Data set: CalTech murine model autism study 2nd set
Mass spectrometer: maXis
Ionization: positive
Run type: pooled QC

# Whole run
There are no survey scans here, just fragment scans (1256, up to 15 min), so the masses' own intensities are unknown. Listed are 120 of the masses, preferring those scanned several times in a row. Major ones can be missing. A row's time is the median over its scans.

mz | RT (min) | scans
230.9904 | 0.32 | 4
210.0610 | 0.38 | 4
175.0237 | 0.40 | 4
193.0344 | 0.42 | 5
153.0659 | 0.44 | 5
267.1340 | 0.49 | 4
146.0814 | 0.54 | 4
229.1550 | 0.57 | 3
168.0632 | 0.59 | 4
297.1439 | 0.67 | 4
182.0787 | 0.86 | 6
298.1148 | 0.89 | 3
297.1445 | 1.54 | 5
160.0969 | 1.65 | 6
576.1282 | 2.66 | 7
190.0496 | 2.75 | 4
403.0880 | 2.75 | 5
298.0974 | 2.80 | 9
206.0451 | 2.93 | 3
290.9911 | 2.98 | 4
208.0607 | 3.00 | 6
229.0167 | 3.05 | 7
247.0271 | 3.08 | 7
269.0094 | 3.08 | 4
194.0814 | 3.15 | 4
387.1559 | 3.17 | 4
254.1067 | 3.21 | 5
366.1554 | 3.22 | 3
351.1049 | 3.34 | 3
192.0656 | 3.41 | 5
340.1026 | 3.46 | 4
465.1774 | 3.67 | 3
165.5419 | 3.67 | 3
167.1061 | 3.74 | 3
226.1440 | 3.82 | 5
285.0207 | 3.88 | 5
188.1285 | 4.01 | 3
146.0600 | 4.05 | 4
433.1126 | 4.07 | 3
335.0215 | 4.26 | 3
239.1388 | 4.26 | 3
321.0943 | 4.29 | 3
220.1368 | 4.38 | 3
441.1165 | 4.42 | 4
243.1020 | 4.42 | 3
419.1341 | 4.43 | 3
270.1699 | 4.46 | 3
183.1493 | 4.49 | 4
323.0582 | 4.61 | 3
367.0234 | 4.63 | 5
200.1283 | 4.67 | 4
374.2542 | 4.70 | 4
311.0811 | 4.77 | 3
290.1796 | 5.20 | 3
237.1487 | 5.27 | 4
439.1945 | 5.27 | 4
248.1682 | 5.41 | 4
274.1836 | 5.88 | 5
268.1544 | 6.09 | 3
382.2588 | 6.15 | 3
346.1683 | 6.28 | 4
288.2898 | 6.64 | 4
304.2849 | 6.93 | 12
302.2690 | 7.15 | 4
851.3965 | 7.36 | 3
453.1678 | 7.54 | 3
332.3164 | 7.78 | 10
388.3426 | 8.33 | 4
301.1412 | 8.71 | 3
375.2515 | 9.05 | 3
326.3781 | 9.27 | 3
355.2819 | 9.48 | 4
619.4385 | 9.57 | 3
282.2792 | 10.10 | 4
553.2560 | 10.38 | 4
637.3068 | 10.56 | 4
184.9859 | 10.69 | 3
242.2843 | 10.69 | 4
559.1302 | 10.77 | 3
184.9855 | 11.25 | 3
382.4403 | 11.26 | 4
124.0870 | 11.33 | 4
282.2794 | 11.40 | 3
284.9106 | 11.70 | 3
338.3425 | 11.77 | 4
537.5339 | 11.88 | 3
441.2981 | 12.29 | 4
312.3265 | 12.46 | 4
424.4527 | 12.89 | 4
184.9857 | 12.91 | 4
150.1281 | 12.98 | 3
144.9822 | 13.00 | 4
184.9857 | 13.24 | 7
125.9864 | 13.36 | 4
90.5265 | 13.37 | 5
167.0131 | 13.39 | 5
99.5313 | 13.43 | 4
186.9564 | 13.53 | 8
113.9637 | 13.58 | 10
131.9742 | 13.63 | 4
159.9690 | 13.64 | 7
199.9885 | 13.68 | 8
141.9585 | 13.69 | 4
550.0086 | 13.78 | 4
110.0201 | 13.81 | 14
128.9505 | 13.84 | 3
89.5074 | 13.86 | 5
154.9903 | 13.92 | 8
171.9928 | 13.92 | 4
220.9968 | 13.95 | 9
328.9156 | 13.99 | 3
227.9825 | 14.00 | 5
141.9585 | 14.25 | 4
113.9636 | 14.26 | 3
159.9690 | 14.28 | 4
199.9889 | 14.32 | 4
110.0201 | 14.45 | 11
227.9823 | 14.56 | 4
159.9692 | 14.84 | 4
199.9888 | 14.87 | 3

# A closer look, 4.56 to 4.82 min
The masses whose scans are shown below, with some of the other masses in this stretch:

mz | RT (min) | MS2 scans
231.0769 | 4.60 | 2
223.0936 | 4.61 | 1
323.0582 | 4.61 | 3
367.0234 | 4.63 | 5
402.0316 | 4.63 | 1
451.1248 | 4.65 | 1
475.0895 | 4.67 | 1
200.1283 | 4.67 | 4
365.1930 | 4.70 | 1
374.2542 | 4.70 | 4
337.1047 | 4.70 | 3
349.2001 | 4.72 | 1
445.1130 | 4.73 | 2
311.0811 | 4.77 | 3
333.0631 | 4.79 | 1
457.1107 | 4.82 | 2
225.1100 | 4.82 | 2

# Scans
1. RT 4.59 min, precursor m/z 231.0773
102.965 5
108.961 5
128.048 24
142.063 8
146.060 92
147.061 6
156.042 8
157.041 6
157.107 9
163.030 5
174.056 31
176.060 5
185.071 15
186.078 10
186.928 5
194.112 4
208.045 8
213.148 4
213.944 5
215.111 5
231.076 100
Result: C12H11N2O3+; most likely C12H10N2O3 as [M+H]+. No structure assigned. A better scan would help confirm this.
Annotated peaks: 231.076 C12H11N2O3+ precursor; 186.078 C11H10N2O+•; 185.071 C11H9N2O+ (loss of CH2O2); 174.056 C10H8NO2+ (loss of C2H3NO); 157.041 C9H5N2O+ (loss of C3H6O2); 146.060 C9H8NO+ (loss of C3H3NO2)

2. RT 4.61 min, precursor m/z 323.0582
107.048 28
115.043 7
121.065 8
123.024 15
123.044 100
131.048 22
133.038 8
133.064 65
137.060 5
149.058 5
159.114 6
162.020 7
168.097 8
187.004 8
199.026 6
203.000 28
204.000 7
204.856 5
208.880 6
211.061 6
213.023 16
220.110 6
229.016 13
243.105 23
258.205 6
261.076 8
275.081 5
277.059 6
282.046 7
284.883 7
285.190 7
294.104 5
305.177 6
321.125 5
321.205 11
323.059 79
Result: C15H15O6S+; most likely C15H14O6S as [M+H]+. No structure assigned.
Annotated peaks: 323.059 C15H15O6S+ precursor; 261.076 C14H13O5+ (loss of CH2OS); 229.016 C9H9O5S+ (loss of C6H6O); 213.023 C9H9O4S+; 211.061 C10H11O5+; 203.000 C7H7O5S+; 137.060 C8H9O2+; 133.064 C9H9O+; 131.048 C9H7O+; 123.044 C7H7O2+; 121.065 C8H9O+
Structure candidates for C15H14O6S [M+H]+, most likely first: O=S(=O)(O)Oc1ccc(C2COc3cc(O)ccc3C2)cc1 (32%); something else (68%)

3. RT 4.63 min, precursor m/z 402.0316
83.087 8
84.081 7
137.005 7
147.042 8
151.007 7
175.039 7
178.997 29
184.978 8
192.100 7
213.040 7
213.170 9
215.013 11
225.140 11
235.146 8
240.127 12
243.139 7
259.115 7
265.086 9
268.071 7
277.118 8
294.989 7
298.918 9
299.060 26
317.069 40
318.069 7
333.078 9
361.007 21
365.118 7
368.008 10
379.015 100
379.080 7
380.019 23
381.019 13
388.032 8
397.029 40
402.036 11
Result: No confident formula. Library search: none.

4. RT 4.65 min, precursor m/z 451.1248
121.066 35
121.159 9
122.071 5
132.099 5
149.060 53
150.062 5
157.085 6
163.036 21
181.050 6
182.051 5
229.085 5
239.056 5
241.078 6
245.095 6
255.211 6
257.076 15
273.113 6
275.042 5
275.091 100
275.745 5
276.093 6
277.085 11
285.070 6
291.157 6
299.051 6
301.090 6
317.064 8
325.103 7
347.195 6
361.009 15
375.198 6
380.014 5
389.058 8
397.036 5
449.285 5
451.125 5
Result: Composition C21H23O11+; not identified further.
Annotated peaks: 451.125 C21H23O11+ precursor; 301.090 C13H17O8+; 277.085 C18H13O3+; 275.091 C15H15O5+; 275.042 C10H11O9+; 273.113 C16H17O4+; 245.095 C18H13O+; 239.056 C11H11O6+; 229.085 C14H13O3+; 181.050 C9H9O4+; 157.085 C8H13O3+; 149.060 C9H9O2+; 121.066 C8H9O+

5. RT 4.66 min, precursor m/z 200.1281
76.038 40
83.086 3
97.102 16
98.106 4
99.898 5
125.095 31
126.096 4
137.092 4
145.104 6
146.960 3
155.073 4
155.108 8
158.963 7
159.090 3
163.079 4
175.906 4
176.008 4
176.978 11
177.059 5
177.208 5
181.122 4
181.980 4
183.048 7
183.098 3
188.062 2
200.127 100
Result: C10H18NO3+; most likely C10H17NO3 as [M+H]+. No structure assigned.

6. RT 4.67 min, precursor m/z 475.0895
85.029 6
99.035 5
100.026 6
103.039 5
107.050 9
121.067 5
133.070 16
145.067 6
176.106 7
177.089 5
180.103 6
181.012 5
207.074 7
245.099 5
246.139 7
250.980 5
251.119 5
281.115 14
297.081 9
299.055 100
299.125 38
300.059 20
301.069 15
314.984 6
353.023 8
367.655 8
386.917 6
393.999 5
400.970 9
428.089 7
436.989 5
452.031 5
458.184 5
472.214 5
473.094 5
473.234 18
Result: Tentative composition C22H19O12+.

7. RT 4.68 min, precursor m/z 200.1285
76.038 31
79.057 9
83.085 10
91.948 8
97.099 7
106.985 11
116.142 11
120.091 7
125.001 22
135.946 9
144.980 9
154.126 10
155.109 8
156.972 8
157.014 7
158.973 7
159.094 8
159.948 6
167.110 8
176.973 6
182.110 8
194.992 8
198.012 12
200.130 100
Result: Composition C10H18NO3+; not identified further.

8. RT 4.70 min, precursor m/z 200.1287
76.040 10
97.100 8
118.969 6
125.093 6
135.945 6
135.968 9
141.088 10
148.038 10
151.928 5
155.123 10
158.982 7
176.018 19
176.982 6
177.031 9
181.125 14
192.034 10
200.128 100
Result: Composition C10H18NO3+; not identified further. A better scan would help confirm this.

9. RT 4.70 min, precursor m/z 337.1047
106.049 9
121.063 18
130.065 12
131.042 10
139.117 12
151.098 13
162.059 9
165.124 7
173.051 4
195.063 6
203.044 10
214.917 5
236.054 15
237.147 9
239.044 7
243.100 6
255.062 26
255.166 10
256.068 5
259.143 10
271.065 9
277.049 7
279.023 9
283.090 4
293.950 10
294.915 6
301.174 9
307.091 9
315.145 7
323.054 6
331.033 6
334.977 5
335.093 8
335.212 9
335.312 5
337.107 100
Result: No confident formula. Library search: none.

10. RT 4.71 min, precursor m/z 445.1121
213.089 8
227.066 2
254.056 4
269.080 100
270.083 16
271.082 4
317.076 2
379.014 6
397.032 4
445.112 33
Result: Losses from the precursor: C6H8O6 to 269.080. Tentative formulas, best first: C14H25N2O12S+, score 0.08. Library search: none.

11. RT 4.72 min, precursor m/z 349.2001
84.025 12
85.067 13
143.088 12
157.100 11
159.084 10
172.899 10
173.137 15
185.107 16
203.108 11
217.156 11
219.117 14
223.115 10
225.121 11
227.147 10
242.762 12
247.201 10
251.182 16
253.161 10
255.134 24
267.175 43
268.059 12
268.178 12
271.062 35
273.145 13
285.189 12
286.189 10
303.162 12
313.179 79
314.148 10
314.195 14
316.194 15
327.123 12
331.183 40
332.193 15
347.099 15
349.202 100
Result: C20H29O5+; most likely C20H28O5 as [M+H]+. No structure assigned. Some main peaks are unassigned, so the spectrum may be mixed.

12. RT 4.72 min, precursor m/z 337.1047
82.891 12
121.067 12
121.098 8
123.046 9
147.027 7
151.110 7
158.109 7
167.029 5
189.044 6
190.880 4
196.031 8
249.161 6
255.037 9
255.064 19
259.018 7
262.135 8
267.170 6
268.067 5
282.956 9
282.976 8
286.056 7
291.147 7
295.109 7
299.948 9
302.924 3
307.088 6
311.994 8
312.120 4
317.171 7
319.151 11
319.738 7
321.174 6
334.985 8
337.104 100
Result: Tentative composition C18H18NaO5+.

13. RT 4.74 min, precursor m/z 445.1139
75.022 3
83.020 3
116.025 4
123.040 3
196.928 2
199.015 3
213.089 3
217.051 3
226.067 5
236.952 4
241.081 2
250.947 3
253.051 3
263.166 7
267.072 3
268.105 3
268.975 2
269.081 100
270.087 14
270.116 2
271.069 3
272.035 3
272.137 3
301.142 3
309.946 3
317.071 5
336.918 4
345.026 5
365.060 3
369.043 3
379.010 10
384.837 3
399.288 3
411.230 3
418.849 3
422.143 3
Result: Tentative composition C22H21O10+.
Annotated peaks: 345.026 C16H9O9+; 269.081 C16H13O4+
Structure candidates for C22H20O10 [M+H]+, most likely first: Formononetin 7-O-glucuronide, COc1ccc(-c2coc3cc(OC4OC(C(=O)O)C(O)C(O)C4O)ccc3c2=O)cc1 (19%); COc1ccc2c(=O)c(-c3ccc(OC4OC(C(=O)O)C(O)C(O)C4O)cc3)coc2c1 (in silico) (3%); something else (78%)

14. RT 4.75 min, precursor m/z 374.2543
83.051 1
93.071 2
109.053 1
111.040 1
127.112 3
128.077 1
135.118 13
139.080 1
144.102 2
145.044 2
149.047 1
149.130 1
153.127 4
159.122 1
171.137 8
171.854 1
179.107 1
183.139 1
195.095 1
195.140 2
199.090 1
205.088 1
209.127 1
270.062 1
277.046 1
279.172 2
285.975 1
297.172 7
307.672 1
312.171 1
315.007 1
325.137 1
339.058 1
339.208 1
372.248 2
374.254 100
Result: Tentative formulas, best first: C19H36NO6+, score 0.59. Assuming C19H36NO6+: peaks explained: 297.172 C16H25O5+, 183.139 C11H19O2+, 179.107 C11H15O2+, 171.137 C10H19O2+, 153.127 C10H17O+, 144.102 C7H14NO2+, 135.118 C10H15+, 127.112 C8H15O+, 93.071 C7H9+. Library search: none.

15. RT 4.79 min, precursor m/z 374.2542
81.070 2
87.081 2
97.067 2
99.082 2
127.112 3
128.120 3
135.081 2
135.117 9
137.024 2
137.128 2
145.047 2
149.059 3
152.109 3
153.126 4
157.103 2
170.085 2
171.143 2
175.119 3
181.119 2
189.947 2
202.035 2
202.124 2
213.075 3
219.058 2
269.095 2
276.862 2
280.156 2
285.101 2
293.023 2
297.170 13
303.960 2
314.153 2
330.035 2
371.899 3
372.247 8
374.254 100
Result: No confident formula. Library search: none.

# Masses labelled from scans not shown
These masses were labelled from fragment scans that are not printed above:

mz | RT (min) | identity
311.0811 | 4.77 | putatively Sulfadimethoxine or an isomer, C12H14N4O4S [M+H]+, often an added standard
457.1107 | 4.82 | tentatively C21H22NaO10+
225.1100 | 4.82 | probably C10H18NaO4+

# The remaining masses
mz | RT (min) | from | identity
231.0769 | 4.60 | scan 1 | probably C12H10N2O3 [M+H]+
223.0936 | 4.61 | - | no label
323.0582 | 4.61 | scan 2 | probably C15H14O6S [M+H]+
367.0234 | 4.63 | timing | probably [M+2Na-H]+ of the molecule that gives 323.0582 (C15H14O6S)
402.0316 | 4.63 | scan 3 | no label
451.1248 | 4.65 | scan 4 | C21H23O11+
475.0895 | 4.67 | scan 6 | tentatively C22H19O12+
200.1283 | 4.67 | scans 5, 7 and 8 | probably C10H17NO3 [M+H]+
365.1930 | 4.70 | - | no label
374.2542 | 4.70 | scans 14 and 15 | no label
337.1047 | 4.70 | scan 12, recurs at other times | tentatively C18H18NaO5+ (perhaps background, or a peak's tail)
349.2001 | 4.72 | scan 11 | probably C20H28O5 [M+H]+ (the spectrum may be mixed)
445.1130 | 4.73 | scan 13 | tentatively C22H21O10+
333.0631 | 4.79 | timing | probably [M+Na]+ of the molecule that gives 311.0811 (putatively Sulfadimethoxine or an isomer), often an added standard

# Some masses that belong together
- At 4.61 min, 2 masses probably come from one molecule, C15H14O6S: 323.0582 [M+H]+ and 367.0234 [M+2Na-H]+.
- At 4.77 min, 2 masses probably come from one molecule, putatively Sulfadimethoxine or an isomer (C12H14N4O4S), often an added standard: 311.0811 [M+H]+ and 333.0631 [M+Na]+.